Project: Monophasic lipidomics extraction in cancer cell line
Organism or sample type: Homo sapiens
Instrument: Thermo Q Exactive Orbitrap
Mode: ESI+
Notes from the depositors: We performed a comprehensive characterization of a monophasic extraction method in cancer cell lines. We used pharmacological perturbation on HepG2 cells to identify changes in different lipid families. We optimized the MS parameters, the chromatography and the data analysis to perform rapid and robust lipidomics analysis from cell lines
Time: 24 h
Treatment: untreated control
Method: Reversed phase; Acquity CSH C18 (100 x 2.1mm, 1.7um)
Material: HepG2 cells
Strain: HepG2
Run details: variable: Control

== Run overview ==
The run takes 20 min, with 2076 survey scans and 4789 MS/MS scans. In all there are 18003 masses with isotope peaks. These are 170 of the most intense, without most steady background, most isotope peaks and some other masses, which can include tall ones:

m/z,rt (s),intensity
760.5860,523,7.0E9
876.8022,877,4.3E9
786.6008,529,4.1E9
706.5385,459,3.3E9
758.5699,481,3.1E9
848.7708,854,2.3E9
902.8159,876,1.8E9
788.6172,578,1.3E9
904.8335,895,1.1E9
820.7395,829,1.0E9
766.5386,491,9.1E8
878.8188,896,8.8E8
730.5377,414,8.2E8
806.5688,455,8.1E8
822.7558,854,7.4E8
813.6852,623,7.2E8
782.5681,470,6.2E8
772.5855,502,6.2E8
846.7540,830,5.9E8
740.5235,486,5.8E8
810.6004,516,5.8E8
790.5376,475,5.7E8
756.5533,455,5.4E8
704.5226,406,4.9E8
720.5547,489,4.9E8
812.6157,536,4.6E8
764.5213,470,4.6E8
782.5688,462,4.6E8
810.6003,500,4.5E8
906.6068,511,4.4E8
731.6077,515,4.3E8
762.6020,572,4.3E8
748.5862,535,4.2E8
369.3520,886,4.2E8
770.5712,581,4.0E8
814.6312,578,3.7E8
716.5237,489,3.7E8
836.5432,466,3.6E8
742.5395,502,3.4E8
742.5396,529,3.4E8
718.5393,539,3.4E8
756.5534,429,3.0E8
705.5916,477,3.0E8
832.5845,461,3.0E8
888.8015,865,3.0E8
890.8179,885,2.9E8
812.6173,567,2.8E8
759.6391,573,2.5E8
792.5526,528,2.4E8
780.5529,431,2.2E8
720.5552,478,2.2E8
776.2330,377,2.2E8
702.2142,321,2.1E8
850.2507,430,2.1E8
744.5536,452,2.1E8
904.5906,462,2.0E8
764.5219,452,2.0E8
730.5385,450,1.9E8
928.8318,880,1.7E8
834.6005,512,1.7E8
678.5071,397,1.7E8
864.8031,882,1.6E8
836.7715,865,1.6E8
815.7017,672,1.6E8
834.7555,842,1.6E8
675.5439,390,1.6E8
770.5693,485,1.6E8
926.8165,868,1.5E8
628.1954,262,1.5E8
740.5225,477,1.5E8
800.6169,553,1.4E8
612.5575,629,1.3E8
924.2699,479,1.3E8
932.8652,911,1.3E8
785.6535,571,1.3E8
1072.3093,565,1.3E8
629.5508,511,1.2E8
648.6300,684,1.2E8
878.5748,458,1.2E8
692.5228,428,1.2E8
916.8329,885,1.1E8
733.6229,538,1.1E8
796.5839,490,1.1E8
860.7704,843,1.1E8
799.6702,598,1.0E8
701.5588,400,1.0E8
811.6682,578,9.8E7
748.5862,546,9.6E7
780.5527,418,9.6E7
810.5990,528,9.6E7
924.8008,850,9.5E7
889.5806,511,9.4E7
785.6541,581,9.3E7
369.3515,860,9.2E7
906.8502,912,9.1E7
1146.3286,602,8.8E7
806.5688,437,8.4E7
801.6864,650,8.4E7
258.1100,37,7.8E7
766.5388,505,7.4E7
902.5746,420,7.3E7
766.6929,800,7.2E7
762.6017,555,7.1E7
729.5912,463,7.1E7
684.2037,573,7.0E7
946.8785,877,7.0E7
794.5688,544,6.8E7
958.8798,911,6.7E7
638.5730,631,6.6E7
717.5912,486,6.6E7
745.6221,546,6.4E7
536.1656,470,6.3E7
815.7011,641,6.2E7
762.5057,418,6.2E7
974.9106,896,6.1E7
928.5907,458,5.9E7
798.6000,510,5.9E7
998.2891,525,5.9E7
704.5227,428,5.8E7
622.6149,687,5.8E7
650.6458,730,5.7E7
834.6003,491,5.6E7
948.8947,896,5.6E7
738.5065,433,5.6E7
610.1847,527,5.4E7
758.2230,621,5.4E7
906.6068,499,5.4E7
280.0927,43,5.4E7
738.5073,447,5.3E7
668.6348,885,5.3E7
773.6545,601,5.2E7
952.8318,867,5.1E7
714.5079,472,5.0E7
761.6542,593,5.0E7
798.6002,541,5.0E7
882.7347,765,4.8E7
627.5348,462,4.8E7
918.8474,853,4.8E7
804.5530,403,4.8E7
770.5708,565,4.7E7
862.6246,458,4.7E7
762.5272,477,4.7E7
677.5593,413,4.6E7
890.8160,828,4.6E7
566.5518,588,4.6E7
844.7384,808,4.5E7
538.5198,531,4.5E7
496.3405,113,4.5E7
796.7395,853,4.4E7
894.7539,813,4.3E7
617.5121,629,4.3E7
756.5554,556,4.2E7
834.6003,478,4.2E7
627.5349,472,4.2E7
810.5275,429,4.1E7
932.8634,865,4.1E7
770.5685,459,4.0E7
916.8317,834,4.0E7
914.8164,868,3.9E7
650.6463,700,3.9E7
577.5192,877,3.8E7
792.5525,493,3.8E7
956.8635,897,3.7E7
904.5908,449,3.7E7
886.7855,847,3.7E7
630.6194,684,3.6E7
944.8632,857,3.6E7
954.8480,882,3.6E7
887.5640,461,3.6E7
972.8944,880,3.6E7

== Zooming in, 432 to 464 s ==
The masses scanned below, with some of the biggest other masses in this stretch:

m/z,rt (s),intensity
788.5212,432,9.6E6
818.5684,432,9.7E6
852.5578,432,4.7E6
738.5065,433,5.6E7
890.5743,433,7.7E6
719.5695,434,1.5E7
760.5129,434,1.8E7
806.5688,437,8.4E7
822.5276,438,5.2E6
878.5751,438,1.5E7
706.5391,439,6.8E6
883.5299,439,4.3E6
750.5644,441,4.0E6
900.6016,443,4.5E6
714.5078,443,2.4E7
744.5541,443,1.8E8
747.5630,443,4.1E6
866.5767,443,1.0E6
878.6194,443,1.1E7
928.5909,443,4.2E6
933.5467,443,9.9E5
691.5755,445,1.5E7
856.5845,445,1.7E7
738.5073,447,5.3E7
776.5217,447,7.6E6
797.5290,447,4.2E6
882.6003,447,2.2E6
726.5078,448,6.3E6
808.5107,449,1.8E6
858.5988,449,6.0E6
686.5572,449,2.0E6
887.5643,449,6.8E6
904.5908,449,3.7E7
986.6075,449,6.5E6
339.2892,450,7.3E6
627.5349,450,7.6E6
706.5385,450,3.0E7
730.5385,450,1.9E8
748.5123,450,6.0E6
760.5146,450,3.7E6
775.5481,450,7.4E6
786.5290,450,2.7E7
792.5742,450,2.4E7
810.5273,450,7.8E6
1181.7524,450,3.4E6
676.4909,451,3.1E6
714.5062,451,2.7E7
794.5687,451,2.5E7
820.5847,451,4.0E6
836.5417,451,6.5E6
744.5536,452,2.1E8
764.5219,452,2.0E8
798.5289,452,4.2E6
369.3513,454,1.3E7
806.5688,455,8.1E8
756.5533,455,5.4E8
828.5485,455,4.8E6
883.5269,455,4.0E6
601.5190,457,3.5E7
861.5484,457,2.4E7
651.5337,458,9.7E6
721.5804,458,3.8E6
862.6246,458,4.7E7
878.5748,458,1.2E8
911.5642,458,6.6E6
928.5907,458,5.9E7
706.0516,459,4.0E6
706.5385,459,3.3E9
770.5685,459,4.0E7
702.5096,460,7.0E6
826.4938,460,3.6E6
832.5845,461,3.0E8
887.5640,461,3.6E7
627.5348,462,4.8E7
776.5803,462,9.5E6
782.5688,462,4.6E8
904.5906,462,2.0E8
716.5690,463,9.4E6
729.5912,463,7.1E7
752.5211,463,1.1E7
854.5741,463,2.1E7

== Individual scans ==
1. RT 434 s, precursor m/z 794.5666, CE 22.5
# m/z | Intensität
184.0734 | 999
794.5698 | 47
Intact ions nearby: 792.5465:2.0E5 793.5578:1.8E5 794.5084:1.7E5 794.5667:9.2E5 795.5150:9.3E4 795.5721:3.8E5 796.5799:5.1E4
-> Tentative composition C45H81NO8P+.
Peak assignments: 794.5698: precursor | 184.0734: C5H15NO4P+

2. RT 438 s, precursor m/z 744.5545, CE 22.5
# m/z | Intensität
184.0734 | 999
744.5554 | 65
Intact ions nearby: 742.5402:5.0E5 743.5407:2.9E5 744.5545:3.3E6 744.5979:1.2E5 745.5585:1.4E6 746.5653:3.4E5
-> Ion C41H79NO8P+, likely [M+H]+ of C41H78NO8P; structure open. Likely class: Glycerophospholipids. This scan alone may not settle the call.
Peak assignments: 744.5554: precursor | 184.0734: C5H15NO4P+

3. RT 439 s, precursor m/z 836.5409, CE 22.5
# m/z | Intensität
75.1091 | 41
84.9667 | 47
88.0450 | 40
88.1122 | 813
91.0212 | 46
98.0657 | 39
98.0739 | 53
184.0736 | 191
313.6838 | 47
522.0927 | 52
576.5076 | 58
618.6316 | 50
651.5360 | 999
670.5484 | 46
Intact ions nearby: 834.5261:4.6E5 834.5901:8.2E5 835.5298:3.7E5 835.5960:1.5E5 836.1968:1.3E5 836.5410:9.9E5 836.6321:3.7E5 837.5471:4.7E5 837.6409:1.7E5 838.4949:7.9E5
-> Lipid: PS 40:6 (C46H78NO10P, [M+H]+). Sum composition; the individual chains are not resolved.
Peak assignments: 88.1122: C5H14N+

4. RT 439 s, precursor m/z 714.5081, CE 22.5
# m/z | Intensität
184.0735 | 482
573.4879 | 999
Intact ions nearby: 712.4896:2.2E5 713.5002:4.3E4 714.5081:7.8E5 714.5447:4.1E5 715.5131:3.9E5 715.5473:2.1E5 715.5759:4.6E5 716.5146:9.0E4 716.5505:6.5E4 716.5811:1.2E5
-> The ion is C37H74NNaO8P+. Likely class: Glycerophospholipids. This ion alone may not settle the call.

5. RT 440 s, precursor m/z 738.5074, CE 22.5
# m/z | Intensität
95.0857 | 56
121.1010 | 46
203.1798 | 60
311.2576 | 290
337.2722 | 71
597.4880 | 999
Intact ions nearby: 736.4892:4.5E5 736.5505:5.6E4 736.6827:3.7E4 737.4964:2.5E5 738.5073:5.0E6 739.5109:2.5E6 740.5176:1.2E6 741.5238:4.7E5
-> Lipid: PE 36:5 (C41H72NO8P, [M+H]+). Sum composition; the individual chains are not resolved.
Peak assignments: 597.4880: C39H65O4+ | 337.2722: C21H37O3+ | 311.2576: C19H35O3+ | 203.1798: C15H23+ | 121.1010: C9H13+ | 95.0857: C7H11+

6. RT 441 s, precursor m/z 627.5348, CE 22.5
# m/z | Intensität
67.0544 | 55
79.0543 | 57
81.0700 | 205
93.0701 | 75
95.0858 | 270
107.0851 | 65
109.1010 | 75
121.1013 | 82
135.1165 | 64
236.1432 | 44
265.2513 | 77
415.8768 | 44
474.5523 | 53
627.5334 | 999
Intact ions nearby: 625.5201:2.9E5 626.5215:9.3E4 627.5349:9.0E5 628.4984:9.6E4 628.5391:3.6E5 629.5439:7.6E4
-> Ion C41H71O4+, likely [M+H-H2O]+ of C41H72O5; structure open.
Peak assignments: 627.5334: precursor | 265.2513: C18H33O+ | 135.1165: C10H15+ | 121.1013: C9H13+ | 109.1010: C8H13+ | 107.0851: C8H11+ | 95.0858: C7H11+ | 93.0701: C7H9+ | 81.0700: C6H9+ | 79.0543: C6H7+ | 67.0544: C5H7+

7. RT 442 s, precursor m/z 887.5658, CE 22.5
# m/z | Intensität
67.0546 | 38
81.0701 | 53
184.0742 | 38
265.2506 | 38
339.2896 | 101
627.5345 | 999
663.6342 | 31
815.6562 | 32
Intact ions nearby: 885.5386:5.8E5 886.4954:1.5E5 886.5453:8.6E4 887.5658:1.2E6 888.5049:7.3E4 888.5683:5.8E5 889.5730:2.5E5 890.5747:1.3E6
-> Ion C47H84O13P+, likely [M+H]+ of C47H83O13P; structure open. Likely class: Glycerophospholipids.
Peak assignments: 627.5345: C41H71O4+ | 339.2896: C21H39O3+ | 81.0701: C6H9+

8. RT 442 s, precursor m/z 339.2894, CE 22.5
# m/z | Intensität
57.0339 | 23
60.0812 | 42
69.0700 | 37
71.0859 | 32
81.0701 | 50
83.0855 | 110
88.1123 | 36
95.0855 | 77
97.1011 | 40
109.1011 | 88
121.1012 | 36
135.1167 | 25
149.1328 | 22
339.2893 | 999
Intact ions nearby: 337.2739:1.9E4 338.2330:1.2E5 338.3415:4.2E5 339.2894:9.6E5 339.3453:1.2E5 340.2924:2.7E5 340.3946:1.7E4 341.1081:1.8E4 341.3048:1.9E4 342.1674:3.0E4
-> Comes out with scan 7, which has this ion among its fragments, so it may be a piece formed before the scan. Without that clue: The ion is C21H39O3+. Likely class: Glycerolipids. May be an in-source fragment.
Peak assignments: 339.2893: precursor | 149.1328: C11H17+ | 135.1167: C10H15+ | 121.1012: C9H13+ | 109.1011: C8H13+ | 97.1011: C7H13+ | 95.0855: C7H11+ | 83.0855: C6H11+ | 81.0701: C6H9+ | 71.0859: C5H11+ | 69.0700: C5H9+ | 57.0339: C3H5O+

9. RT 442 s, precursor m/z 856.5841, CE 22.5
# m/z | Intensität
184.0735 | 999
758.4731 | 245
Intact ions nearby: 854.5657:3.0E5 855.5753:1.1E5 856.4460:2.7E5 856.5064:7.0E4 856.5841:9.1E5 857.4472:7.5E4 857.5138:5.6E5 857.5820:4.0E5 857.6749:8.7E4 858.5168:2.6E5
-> Level 3: PC 42:9 | C50H82NO8P | [M+H]+.
Peak assignments: 758.4731: C43H69NO8P+ loss of C7H14 | 184.0735: C5H15NO4P+

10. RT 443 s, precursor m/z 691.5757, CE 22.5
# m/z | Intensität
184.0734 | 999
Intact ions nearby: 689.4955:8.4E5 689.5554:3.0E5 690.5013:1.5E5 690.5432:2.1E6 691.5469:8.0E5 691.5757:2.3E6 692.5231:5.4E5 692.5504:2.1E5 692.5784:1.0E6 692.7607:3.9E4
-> Ion C38H80N2O6P+, likely [M+H]+ of C38H79N2O6P; structure open. Likely class: Sphingolipids.
Peak assignments: 184.0734: C5H15NO4P+

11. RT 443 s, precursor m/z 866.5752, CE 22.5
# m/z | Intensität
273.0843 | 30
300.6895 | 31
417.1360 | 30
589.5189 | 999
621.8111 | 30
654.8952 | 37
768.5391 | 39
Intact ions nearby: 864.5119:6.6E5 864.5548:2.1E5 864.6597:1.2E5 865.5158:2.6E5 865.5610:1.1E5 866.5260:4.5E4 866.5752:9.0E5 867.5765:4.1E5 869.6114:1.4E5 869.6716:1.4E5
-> Fragments are those of a phosphatidylinositol. Mass fits PI 35:2, C44H81O13P, as [M+NH4]+.
Peak assignments: 589.5189: C38H69O4+

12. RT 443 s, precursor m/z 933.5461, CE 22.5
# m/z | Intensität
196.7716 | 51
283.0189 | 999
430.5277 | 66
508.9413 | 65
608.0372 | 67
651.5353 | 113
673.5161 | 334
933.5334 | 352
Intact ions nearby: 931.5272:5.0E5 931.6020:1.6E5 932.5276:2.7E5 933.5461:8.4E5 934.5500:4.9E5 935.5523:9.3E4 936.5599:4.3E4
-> [M+Na]+ of PI 40:6, C49H83O13P.
Peak assignments: 283.0189: C6H13NaO9P+

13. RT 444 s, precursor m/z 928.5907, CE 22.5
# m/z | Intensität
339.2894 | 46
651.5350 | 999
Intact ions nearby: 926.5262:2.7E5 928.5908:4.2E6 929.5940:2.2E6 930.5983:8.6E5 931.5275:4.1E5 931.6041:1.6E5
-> Comes out with scan 12, and together they fit one molecule, C49H83O13P, as [M+Na]+ there and [M+NH4]+ here. Level 3: PI 40:6 | C49H83O13P | [M+NH4]+. Only the total of carbons and double bonds is known.
Peak assignments: 339.2894: C21H39O3+

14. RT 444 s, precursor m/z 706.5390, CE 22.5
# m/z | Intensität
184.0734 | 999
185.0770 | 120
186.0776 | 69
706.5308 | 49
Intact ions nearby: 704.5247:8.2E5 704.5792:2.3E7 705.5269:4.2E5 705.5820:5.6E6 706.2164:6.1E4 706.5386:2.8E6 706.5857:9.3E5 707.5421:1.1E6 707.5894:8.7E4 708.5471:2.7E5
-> Ion C38H77NO8P+, likely [M+H]+ of C38H76NO8P; structure open. Likely class: Glycerophospholipids.
Peak assignments: 706.5308: precursor | 184.0734: C5H15NO4P+

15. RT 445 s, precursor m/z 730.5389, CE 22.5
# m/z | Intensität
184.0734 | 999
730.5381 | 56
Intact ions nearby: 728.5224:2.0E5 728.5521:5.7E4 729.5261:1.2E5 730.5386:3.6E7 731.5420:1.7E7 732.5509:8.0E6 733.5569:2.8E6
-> The ion is C40H77NO8P+. Likely class: Glycerophospholipids.
Peak assignments: 730.5381: precursor | 184.0734: C5H15NO4P+

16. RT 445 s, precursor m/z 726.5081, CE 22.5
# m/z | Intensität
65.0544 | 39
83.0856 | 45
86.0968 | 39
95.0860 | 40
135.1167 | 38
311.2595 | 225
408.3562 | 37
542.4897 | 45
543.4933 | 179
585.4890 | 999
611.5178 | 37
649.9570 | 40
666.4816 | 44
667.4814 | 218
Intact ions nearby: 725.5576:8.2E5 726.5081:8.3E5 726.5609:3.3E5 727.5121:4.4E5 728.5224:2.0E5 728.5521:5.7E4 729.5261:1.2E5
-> Ion C40H73NO8P+, likely [M+H]+ of C40H72NO8P; structure open. Likely class: Glycerophospholipids.
Peak assignments: 585.4890: C38H65O4+ | 311.2595: C19H35O3+ | 83.0856: C6H11+

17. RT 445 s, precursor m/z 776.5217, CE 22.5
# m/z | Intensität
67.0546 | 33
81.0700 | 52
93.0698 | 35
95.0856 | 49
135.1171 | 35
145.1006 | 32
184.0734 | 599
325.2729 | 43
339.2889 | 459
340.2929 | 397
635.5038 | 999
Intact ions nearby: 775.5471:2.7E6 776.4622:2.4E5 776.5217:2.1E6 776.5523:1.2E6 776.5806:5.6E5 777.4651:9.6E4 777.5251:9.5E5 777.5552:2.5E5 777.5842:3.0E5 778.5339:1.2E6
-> The ion is C44H75NO8P+. Likely class: Glycerophospholipids.
Peak assignments: 635.5038: C42H67O4+ | 339.2889: C21H39O3+ | 325.2729: C20H37O3+ | 184.0734: C5H15NO4P+ | 95.0856: C7H11+ | 81.0700: C6H9+

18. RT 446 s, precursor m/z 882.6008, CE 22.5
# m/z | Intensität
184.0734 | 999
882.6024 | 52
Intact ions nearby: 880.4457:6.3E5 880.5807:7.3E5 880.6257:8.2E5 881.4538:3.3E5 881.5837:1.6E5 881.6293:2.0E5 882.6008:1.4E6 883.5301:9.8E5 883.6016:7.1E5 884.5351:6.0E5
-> Fragments are those of a phosphatidylcholine. Mass fits PC 44:10, C52H84NO8P, as [M+H]+.
Peak assignments: 882.6024: precursor | 184.0734: C5H15NO4P+

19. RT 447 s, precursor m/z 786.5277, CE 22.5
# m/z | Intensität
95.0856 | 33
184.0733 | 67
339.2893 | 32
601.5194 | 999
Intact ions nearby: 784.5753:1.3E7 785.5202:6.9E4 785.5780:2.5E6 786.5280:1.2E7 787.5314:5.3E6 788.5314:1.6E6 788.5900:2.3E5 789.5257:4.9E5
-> phosphatidylserine; PS 36:3; C42H76NO10P; [M+H]+. Only the total of carbons and double bonds is known.
Peak assignments: 601.5194: C39H69O4+

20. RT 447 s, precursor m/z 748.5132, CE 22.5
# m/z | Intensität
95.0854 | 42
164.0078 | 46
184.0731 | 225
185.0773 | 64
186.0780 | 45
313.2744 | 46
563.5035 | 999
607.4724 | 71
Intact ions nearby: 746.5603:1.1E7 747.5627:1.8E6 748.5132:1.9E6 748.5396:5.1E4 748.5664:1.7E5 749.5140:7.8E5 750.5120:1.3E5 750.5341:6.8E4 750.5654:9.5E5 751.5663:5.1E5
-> Level 3: PS 33:1 | C39H74NO10P | [M+H]+.
Peak assignments: 563.5035: C36H67O4+ | 313.2744: C19H37O3+ | 95.0854: C7H11+

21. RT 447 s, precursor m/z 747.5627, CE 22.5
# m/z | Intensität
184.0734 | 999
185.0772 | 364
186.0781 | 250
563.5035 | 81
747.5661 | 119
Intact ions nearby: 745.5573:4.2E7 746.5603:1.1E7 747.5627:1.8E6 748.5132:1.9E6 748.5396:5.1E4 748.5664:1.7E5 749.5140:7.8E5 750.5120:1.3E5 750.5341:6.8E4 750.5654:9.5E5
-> The ion is C40H80N2O8P+. This ion alone may not settle the call.
Peak assignments: 747.5661: precursor | 184.0734: C5H15NO4P+

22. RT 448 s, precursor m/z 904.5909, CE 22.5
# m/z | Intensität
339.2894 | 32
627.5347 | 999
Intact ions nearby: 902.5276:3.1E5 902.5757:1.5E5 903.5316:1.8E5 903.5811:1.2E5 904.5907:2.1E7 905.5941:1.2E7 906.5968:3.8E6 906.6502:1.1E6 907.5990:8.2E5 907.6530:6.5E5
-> Comes out with scan 7, and together they fit one molecule, C47H83O13P, as [M+H]+ there and [M+NH4]+ here. Fragments are those of a phosphatidylinositol. Mass fits PI 38:4, C47H83O13P, as [M+NH4]+. Only the total of carbons and double bonds is known.
Peak assignments: 627.5347: C41H71O4+

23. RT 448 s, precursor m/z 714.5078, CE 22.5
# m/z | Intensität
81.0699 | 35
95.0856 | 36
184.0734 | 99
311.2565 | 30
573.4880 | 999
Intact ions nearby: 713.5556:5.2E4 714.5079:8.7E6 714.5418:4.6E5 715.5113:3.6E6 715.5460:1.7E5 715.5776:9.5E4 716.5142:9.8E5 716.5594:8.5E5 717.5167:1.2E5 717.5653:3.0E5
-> The ion is C39H73NO8P+. Likely class: Glycerophospholipids.
Peak assignments: 573.4880: C37H65O4+ | 184.0734: C5H15NO4P+

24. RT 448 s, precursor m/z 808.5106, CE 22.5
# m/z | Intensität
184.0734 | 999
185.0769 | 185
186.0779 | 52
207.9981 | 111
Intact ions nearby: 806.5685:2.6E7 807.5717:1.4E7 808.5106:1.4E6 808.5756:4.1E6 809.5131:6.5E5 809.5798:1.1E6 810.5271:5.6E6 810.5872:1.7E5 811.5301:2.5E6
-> Elutes with scan 19, and together they fit one molecule, C42H76NO10P, as [M+H]+ there and [M+Na]+ here. So this ion is probably C42H76NNaO10P+.
Peak assignments: 207.9981: C3H8NNaO6P+

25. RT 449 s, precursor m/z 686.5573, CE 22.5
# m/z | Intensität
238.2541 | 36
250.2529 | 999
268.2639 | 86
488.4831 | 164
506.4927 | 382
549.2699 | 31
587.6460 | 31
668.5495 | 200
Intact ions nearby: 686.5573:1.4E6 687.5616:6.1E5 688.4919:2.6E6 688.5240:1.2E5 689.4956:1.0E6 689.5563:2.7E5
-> Ion C39H76NO8+, likely [M+H]+ of C39H75NO8; structure open. Likely class: Sphingolipids.
Peak assignments: 668.5495: C39H74NO7+ loss of H2O | 506.4927: C33H64NO2+ | 488.4831: C33H62NO+ | 268.2639: C17H34NO+ | 250.2529: C17H32N+

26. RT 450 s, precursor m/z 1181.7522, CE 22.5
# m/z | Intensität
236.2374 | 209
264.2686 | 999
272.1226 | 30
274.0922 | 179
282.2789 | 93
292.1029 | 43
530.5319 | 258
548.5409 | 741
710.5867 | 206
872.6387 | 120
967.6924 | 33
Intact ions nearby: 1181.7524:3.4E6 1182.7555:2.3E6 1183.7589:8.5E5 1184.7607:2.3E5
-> Ion C59H109N2O21+, likely [M+H]+ of C59H108N2O21; structure open. Likely class: Sphingolipids.
Candidates for C59H108N2O21 [M+H]+, with the chance of each: 49% GM3 d18:1/18:0, CCCCCCCCCCCCCC=CC(O)C(COC1OC(CO)C(OC2OC(CO)C(O)C(OC3(C(=O)O)CC(O)C(NC(C)=O)C(C(O)C(O)CO)O3)C2O)C(O)C1O)NC(=O)CCCCCCCCCCCCCCCCC | 8% CCCCCCCCCCCCCC=CC(O)C(COC1OC(CO)C(OC2OC(COC3(C(=O)O)CC(O)C(NC(C)=O)C(C(O)C(O)CO)O3)C(O)C(O)C2O)C(O)C1O)NC(=O)CCCCCCCCCCCCCCCCC | 4% CCCCCCCCCCCCCC=CC(O)C(COC1OC(CO)C(OC2OC(CO)C(O)C(OC3C(C(=O)O)OC(C(O)C(O)CO)C(NC(C)=O)C3O)C2O)C(O)C1O)NC(=O)CCCCCCCCCCCCCCCCC | 39% none of these
Peak assignments: 710.5867: C46H78O5+• | 292.1029: C11H18NO8+ | 282.2789: C18H36NO+ | 274.0922: C11H16NO7+ | 264.2686: C18H34N+ | 236.2374: C16H30N+

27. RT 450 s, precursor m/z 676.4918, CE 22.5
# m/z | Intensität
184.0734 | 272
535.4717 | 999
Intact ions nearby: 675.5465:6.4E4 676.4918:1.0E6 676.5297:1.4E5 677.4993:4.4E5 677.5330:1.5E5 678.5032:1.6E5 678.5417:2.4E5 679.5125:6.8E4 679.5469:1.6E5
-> The ion is C36H71NO8P+. Likely class: Glycerophospholipids.
Peak assignments: 535.4717: C34H63O4+ | 184.0734: C5H15NO4P+

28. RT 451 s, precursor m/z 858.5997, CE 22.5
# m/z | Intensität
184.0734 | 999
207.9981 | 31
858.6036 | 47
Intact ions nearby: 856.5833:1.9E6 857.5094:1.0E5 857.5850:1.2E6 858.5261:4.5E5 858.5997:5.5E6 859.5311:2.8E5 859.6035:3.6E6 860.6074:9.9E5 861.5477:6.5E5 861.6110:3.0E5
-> Ion C50H85NO8P+, likely [M+H]+ of C50H84NO8P; structure open. Likely class: Glycerophospholipids.
Peak assignments: 858.6036: precursor | 184.0734: C5H15NO4P+

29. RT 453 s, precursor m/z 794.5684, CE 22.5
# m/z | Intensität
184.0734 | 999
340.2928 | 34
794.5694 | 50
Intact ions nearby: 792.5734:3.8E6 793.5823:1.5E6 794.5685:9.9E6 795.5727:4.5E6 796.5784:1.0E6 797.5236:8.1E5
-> Tentative composition C45H81NO8P+. Likely class: Glycerophospholipids.
Peak assignments: 794.5694: precursor | 184.0734: C5H15NO4P+

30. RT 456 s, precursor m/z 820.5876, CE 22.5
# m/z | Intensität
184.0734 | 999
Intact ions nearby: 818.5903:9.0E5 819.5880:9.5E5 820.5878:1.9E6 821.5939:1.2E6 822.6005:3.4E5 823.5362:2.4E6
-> Tentative composition C47H83NO8P+.
Peak assignments: 184.0734: C5H15NO4P+

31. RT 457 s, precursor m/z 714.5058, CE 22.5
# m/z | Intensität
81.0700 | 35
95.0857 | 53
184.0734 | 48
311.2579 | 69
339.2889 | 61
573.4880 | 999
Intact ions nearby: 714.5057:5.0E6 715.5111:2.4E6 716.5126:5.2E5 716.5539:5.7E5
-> [M+H]+ of PE 34:3, C39H72NO8P (rule-based lipid annotation). Sum composition; the individual chains are not resolved.
Peak assignments: 573.4880: C37H65O4+ | 339.2889: C21H39O3+ | 311.2579: C19H35O3+ | 95.0857: C7H11+

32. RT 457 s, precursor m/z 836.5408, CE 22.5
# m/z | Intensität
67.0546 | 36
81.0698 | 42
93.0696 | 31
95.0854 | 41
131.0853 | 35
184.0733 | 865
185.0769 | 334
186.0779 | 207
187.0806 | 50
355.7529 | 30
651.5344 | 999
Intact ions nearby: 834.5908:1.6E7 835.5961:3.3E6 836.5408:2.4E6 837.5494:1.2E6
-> [M+H]+ of PS 40:6, C46H78NO10P (rule-based lipid annotation). Sum composition; the individual chains are not resolved.
Peak assignments: 95.0854: C7H11+ | 81.0698: C6H9+

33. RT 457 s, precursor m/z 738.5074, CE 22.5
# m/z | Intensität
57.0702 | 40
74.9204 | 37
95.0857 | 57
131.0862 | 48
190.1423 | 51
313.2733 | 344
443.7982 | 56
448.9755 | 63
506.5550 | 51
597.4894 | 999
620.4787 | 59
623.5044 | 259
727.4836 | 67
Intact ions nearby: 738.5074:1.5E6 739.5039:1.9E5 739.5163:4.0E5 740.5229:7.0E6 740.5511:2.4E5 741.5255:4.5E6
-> phosphatidylethanolamine; PE 36:5; C41H72NO8P; [M+H]+. Sum composition; the individual chains are not resolved.
Peak assignments: 623.5044: C37H70NO4P+• | 620.4787: C37H67NO4P+ | 597.4894: C39H65O4+ | 313.2733: C19H37O3+ | 131.0862: C10H11+ | 95.0857: C7H11+

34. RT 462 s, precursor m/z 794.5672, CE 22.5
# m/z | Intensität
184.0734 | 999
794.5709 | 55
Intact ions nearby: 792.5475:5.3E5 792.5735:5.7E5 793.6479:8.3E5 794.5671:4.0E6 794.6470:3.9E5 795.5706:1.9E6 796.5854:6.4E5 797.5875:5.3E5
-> Ion C45H81NO8P+, likely [M+H]+ of C45H80NO8P; structure open. Likely class: Glycerophospholipids.
Peak assignments: 794.5709: precursor | 184.0734: C5H15NO4P+

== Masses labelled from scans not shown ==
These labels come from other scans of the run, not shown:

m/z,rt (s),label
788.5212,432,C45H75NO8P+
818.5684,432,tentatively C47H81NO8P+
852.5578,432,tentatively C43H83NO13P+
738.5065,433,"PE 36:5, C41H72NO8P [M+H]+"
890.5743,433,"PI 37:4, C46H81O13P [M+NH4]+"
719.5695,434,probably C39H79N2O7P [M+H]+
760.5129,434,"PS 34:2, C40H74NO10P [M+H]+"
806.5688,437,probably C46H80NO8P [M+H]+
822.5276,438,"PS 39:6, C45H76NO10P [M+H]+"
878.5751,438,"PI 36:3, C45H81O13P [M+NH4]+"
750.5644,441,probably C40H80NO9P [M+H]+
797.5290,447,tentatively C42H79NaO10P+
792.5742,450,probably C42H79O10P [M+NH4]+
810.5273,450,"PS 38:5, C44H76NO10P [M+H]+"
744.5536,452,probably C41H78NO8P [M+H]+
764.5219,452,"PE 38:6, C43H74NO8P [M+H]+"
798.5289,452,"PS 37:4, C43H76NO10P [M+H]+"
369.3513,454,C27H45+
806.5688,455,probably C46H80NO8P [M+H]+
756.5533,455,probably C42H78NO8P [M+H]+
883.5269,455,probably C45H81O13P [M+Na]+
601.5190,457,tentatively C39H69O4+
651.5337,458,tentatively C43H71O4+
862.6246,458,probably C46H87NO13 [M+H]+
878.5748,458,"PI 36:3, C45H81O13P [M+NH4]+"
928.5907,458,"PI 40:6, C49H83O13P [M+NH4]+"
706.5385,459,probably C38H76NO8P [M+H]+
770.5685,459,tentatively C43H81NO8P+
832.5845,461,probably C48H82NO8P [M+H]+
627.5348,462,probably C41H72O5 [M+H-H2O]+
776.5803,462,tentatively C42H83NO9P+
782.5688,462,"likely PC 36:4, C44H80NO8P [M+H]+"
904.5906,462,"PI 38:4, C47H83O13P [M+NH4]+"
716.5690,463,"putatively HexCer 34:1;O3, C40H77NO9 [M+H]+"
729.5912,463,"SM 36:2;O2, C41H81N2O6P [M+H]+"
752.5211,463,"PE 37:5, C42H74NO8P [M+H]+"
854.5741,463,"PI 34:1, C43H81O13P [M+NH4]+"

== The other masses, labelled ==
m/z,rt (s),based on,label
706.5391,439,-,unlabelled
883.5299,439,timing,probably [M+Na]+ of the molecule that gives 878.5751 (PI 36:3)
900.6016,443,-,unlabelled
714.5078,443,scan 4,probably C37H74NNaO8P+
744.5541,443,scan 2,probably C41H78NO8P [M+H]+
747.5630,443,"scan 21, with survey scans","probably an isotope peak of 744.5541, and not the ion that its scan alone suggests"
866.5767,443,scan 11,"PI 35:2, C44H81O13P [M+NH4]+"
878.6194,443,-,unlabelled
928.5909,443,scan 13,"PI 40:6, C49H83O13P [M+NH4]+"
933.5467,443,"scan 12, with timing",probably [M+Na]+ of the molecule that gives 928.5909 (PI 40:6)
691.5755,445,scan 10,probably C38H79N2O6P [M+H]+
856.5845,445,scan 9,"PC 42:9, C50H82NO8P [M+H]+"
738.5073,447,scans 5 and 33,"PE 36:5, C41H72NO8P [M+H]+"
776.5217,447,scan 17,C44H75NO8P+
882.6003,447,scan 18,"PC 44:10, C52H84NO8P [M+H]+"
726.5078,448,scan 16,probably C40H72NO8P [M+H]+
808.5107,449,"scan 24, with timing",probably [M+Na]+ of the molecule that gives 786.5290 (PS 36:3)
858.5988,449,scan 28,probably C50H84NO8P [M+H]+
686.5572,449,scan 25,probably C39H75NO8 [M+H]+
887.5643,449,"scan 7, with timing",probably [M+H]+ of the molecule that gives 904.5908 (PI 38:4)
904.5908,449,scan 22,"PI 38:4, C47H83O13P [M+NH4]+"
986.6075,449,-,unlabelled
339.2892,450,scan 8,C21H39O3+
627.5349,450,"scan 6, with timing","C41H71O4+, probably an in-source fragment of the molecule that gives 904.5908 (PI 38:4)"
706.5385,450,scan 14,probably C38H76NO8P [M+H]+
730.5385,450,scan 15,C40H77NO8P+
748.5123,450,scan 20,"PS 33:1, C39H74NO10P [M+H]+"
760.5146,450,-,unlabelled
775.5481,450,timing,probably [M+H]+ of the molecule that gives 792.5742 (C42H79O10P)
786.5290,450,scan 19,"PS 36:3, C42H76NO10P [M+H]+"
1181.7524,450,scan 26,probably C59H108N2O21 [M+H]+
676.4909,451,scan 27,C36H71NO8P+
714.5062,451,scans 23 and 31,"PE 34:3, C39H72NO8P [M+H]+"
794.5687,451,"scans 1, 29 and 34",probably C45H80NO8P [M+H]+
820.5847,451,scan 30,tentatively C47H83NO8P+
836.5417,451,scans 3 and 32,"PS 40:6, C46H78NO10P [M+H]+"
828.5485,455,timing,probably [M+Na]+ of the molecule that gives 806.5688 (C46H80NO8P)
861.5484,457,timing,probably [M+H]+ of the molecule that gives 878.5748 (PI 36:3)
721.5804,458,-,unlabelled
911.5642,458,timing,probably [M+H]+ of the molecule that gives 928.5907 (PI 40:6)
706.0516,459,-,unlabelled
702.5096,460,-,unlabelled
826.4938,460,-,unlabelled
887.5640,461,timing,probably [M+H]+ of the molecule that gives 904.5906 (PI 38:4)

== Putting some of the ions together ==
- At 438 s, 2 masses probably come from one molecule, PI 36:3 (C45H81O13P): 878.5751 [M+NH4]+ and 883.5299 [M+Na]+.
- At 443 s, 2 masses probably come from one molecule, PI 40:6 (C49H83O13P): 928.5909 [M+NH4]+ and 933.5467 [M+Na]+.
- At 449 s, 3 masses probably come from one molecule, PI 38:4 (C47H83O13P): 904.5908 [M+NH4]+, 887.5643 [M+H]+ and 627.5349 fragment.
- At 450 s, 2 masses probably come from one molecule, PS 36:3 (C42H76NO10P): 786.5290 [M+H]+ and 808.5107 [M+Na]+.
- At 450 s, 2 masses probably come from one molecule, C42H79O10P: 792.5742 [M+NH4]+ and 775.5481 [M+H]+.
- At 455 s, 2 masses probably come from one molecule, C46H80NO8P: 806.5688 [M+H]+ and 828.5485 [M+Na]+.
- At 458 s, 2 masses probably come from one molecule, PI 36:3 (C45H81O13P): 878.5748 [M+NH4]+ and 861.5484 [M+H]+.
- At 458 s, 2 masses probably come from one molecule, PI 40:6 (C49H83O13P): 928.5907 [M+NH4]+ and 911.5642 [M+H]+.
- At 462 s, 2 masses probably come from one molecule, PI 38:4 (C47H83O13P): 904.5906 [M+NH4]+ and 887.5640 [M+H]+.